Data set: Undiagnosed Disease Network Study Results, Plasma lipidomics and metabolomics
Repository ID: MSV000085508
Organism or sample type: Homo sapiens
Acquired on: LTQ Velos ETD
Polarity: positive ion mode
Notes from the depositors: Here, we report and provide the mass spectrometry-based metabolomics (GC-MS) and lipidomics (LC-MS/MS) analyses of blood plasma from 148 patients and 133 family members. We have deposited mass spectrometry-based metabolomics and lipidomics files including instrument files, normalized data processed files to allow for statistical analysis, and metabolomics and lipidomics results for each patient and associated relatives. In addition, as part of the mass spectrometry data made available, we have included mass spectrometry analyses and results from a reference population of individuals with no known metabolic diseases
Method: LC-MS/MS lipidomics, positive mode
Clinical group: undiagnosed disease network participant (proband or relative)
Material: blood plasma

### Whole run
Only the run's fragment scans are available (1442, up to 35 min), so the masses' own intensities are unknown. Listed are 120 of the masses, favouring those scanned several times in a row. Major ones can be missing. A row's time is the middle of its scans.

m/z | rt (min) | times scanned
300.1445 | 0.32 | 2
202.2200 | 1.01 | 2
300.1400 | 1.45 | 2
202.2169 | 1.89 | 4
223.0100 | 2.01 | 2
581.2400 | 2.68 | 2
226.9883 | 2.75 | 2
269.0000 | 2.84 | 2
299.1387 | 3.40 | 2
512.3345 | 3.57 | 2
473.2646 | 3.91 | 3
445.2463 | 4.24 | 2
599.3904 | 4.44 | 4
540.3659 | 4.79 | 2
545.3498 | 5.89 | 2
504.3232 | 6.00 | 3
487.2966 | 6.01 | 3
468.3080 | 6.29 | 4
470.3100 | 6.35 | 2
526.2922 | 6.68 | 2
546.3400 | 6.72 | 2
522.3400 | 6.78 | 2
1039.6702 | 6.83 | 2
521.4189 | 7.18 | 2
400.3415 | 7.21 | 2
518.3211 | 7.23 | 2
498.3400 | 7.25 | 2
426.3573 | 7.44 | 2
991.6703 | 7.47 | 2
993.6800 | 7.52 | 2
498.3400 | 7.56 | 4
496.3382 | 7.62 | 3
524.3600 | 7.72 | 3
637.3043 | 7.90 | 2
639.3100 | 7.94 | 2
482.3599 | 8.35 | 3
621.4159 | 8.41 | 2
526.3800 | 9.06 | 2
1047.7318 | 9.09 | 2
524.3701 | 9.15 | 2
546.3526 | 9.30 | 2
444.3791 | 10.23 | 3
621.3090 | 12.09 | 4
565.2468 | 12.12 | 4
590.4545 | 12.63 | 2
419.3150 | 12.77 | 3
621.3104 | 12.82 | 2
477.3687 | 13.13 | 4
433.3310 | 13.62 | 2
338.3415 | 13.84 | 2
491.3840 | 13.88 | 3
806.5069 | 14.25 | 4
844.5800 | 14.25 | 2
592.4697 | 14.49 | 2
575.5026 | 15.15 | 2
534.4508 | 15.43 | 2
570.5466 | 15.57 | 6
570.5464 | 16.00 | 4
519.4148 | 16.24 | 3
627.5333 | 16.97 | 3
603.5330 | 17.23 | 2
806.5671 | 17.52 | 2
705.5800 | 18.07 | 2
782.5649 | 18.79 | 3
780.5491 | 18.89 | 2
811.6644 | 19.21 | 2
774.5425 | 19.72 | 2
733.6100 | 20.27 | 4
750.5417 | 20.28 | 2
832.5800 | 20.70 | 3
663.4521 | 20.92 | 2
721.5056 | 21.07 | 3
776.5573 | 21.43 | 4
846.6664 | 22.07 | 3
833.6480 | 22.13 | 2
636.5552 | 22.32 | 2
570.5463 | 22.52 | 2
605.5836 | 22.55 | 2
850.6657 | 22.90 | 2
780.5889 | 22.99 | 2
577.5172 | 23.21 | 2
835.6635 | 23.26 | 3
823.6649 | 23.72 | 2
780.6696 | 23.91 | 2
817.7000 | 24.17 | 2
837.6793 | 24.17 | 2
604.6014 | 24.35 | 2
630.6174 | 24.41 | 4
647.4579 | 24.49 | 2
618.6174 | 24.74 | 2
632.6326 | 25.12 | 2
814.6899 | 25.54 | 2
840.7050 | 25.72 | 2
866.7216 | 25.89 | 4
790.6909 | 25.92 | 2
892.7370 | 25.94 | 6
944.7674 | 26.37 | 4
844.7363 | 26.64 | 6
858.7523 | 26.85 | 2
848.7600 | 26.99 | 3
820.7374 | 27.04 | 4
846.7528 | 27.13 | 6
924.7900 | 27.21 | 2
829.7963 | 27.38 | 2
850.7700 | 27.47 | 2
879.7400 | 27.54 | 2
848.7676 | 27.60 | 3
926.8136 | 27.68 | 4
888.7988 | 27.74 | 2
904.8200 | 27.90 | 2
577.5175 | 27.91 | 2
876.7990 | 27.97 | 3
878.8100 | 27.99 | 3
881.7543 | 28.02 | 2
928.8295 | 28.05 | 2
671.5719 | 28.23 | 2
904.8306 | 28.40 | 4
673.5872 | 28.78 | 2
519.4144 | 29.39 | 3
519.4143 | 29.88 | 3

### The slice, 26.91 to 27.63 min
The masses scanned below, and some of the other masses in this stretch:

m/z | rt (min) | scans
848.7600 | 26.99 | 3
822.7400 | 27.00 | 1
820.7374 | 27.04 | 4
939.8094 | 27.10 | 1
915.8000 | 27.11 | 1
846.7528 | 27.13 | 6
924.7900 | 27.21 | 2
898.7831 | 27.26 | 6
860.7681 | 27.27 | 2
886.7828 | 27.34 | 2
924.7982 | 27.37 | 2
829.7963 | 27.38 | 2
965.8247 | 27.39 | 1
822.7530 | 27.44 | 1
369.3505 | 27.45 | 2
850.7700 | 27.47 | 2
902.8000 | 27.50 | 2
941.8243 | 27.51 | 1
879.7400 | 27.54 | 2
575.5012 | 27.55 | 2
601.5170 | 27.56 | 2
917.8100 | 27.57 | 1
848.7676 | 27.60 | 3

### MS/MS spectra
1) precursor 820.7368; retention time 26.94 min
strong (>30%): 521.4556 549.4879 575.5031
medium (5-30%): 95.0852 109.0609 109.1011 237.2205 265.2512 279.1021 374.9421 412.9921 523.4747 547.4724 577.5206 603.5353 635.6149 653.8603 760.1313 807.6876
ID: Level 3: TG 48:2 | C51H94O6 | [M+NH4]+. Only the total of carbons and double bonds is known.
Fragment ions:
  603.5353 C39H71O4+
  577.5206 C37H69O4+
  575.5031 C37H67O4+
  549.4879 C35H65O4+
  547.4724 C35H63O4+
  523.4747 C33H63O4+
  521.4556 C33H61O4+
  237.2205 C16H29O+
  109.1011 C8H13+
  95.0852 C7H11+

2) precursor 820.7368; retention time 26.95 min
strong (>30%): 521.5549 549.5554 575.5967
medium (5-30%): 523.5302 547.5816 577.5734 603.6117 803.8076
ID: Tentative composition C51H98NO6+. This scan alone may not settle the call.
Fragment ions:
  547.5816 C38H75O+

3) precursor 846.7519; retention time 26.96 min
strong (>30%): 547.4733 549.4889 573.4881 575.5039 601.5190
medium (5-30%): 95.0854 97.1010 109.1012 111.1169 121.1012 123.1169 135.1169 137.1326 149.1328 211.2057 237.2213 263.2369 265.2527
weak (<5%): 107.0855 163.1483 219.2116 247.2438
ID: Lipid: TG 50:3 (C53H96O6, [M+NH4]+).
Fragment ions:
  601.5190 C39H69O4+
  575.5039 C37H67O4+
  573.4881 C37H65O4+
  549.4889 C35H65O4+
  547.4733 C35H63O4+
  265.2527 C18H33O+
  263.2369 C18H31O+
  237.2213 C16H29O+
  219.2116 C16H27+
  211.2057 C14H27O+
  149.1328 C11H17+
  137.1326 C10H17+
  135.1169 C10H15+
  123.1169 C9H15+
  121.1012 C9H13+
  111.1169 C8H15+
  109.1012 C8H13+
  107.0855 C8H11+
  97.1010 C7H13+
  95.0854 C7H11+

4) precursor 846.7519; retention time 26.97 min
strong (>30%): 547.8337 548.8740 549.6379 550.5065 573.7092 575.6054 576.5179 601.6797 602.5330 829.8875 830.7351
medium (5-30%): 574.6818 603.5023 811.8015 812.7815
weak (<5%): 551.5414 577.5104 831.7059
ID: Tentative composition C53H100NO6+.

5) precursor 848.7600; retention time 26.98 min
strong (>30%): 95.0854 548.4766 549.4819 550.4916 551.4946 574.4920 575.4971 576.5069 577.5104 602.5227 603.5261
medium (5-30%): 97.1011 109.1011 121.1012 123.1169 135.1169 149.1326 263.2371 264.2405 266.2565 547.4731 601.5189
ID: The ion is C53H100NO6+. The selected precursor is its M+2 isotope peak.

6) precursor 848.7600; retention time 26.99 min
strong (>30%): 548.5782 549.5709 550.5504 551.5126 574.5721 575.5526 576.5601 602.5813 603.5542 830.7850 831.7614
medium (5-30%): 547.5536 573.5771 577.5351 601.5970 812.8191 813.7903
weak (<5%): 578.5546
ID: Tentative composition C53H100NO6+. The selected precursor is its M+2 isotope peak.

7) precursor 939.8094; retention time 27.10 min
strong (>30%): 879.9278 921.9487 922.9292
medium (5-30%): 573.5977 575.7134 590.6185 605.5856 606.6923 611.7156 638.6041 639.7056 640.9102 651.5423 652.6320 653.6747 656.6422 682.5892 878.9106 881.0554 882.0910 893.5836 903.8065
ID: The ion is C59H107N2O6+. Another ion of the same compound would help confirm this. Much of the strong signal is not assigned to this ion.

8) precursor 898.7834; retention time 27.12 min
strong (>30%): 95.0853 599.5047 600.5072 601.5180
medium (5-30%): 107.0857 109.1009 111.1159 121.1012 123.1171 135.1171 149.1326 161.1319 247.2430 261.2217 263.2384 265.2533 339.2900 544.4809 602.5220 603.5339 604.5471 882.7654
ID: Level 3: TG 54:5 | C57H100O6 | [M+NH4]+.
Fragment ions:
  882.7654 C57H102O6+•
  603.5339 C39H71O4+
  601.5180 C39H69O4+
  599.5047 C39H67O4+
  339.2900 C21H39O3+
  265.2533 C18H33O+
  263.2384 C18H31O+
  261.2217 C18H29O+
  247.2430 C18H31+
  161.1319 C12H17+
  149.1326 C11H17+
  135.1171 C10H15+
  123.1171 C9H15+
  121.1012 C9H13+
  111.1159 C8H15+
  109.1009 C8H13+
  107.0857 C8H11+
  95.0853 C7H11+

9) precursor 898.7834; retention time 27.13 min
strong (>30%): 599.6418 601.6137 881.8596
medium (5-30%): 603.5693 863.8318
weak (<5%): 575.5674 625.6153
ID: The ion is C57H104NO6+. This scan alone may not settle the call.

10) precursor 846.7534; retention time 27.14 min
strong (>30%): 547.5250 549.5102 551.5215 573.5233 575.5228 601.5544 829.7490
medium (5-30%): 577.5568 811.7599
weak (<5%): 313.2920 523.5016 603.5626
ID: Tentative composition C53H100NO6+.
Fragment ions:
  829.7490 C53H99NO5+•
  601.5544 C40H73O3+
  577.5568 C38H73O3+
  575.5228 C34H71O6+
  573.5233 C38H69O3+

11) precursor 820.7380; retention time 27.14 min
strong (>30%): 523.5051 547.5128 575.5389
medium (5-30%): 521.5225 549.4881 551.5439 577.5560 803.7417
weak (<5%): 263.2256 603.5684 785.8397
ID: The ion is C51H98NO6+. This scan alone may not settle the call.

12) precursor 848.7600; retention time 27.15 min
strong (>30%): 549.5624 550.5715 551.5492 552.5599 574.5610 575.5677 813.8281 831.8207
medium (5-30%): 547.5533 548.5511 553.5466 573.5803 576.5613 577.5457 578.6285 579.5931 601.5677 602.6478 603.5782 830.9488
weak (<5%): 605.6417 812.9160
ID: Tentative composition C53H100NO6+. The selected precursor is its M+2 isotope peak.

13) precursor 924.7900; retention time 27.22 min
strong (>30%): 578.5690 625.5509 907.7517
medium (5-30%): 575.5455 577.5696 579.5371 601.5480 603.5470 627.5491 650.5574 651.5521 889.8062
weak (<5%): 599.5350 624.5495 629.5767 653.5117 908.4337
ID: The ion is C59H104NO6+. The selected precursor is its M+2 isotope peak.

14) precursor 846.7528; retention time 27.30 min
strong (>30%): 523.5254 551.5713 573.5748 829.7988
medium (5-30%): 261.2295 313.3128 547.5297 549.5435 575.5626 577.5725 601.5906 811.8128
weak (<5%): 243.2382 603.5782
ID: Tentative composition C53H100NO6+.

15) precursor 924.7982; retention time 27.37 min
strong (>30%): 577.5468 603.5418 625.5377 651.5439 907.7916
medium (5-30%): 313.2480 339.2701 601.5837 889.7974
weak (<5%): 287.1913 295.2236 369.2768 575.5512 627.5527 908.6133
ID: Tentative composition C59H106NO6+. This scan alone may not settle the call.
Fragment ions:
  651.5439 C39H73NO6+•
  625.5377 C38H73O6+
  339.2701 C24H35O+

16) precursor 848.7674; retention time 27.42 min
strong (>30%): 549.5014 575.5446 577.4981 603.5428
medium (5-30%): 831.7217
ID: The ion is C53H102NO6+.

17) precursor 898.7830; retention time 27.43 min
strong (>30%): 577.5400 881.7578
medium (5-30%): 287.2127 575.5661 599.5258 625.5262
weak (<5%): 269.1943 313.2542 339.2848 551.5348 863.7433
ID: The ion is C57H104NO6+.

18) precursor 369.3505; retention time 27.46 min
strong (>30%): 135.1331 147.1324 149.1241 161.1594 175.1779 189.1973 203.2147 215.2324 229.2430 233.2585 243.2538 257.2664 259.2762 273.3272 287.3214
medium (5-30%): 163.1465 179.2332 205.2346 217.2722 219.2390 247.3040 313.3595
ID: The ion is C27H45+. This scan alone may not settle the call. Much of the strong signal is not assigned to this ion.

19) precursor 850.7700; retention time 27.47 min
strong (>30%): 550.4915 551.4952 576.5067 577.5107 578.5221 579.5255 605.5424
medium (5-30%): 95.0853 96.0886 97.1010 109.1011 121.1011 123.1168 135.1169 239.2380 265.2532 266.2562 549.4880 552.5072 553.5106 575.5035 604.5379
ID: Tentative composition C53H102NO6+. The selected precursor is its M+2 isotope peak.

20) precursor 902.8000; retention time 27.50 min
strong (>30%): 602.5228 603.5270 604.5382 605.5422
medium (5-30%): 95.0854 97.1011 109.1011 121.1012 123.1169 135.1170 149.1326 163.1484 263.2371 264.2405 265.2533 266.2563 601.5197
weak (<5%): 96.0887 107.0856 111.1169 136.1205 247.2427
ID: Low-mass fragments fit 163.1484 C12H19+, 149.1326 C11H17+, 135.1170 C10H15+, 123.1169 C9H15+, 121.1012 C9H13+, 109.1011 C8H13+, 97.1011 C7H13+, 95.0854 C7H11+.

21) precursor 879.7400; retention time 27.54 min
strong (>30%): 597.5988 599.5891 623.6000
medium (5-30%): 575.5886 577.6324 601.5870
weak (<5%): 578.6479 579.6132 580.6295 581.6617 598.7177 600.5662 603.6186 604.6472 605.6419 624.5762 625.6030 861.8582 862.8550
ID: C55H100NaO6+; most likely C55H100O6 as [M+Na]+. No structure assigned. Class: Glycerolipids. This scan alone may not settle the call.
Fragment ions:
  623.6000 C40H79O4+
  601.5870 C39H78NaO2+
  597.5988 C42H77O+

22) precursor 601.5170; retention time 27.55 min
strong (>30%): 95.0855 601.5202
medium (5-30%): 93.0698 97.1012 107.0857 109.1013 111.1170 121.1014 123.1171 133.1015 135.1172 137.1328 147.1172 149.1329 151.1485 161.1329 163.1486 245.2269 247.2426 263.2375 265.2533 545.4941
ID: Tentative composition C39H69O4+.
Fragment ions:
  601.5202 C39H69O4+ precursor
  545.4941 C36H65O3+ (C3H4O lost)
  265.2533 C18H33O+
  263.2375 C18H31O+
  247.2426 C18H31+
  245.2269 C18H29+
  163.1486 C12H19+
  161.1329 C12H17+
  151.1485 C11H19+
  149.1329 C11H17+
  147.1172 C11H15+
  137.1328 C10H17+
  135.1172 C10H15+
  133.1015 C10H13+
  123.1171 C9H15+
  121.1014 C9H13+
  111.1170 C8H15+
  109.1013 C8H13+
  107.0857 C8H11+
  97.1012 C7H13+
  95.0855 C7H11+
  93.0698 C7H9+

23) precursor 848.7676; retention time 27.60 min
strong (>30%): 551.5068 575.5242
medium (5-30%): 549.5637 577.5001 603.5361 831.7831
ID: Tentative composition C53H102NO6+.
Fragment ions:
  603.5361 C39H71O4+
  575.5242 C34H71O6+
  551.5068 C35H67O4+
  549.5637 C37H73O2+

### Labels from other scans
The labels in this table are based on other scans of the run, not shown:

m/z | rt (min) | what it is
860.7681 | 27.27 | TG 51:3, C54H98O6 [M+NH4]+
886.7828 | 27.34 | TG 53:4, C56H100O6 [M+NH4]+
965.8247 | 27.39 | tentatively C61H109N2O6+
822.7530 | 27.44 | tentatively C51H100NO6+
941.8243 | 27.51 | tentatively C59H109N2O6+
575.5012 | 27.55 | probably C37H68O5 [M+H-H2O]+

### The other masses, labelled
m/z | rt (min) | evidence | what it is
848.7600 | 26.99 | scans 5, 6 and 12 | perhaps an isotope peak of C53H100NO6+
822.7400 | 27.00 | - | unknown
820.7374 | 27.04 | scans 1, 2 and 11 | TG 48:2, C51H94O6 [M+NH4]+
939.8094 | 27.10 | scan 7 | probably C59H107N2O6+ (the spectrum may be mixed)
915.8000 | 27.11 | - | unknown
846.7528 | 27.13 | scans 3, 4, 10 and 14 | TG 50:3, C53H96O6 [M+NH4]+
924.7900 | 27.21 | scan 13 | perhaps an isotope peak of C59H104NO6+
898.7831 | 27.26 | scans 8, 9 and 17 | TG 54:5, C57H100O6 [M+NH4]+
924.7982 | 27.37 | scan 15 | tentatively C59H106NO6+
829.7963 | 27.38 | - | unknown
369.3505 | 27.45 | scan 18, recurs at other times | probably C27H45+ (the spectrum may be mixed) (perhaps background, or a peak's tail)
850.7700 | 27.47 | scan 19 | perhaps an isotope peak of C53H102NO6+
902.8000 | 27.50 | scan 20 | unknown
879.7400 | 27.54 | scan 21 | probably C55H100O6 [M+Na]+
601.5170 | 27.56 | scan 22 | tentatively C39H69O4+
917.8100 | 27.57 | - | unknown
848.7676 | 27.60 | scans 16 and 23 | probably C53H102NO6+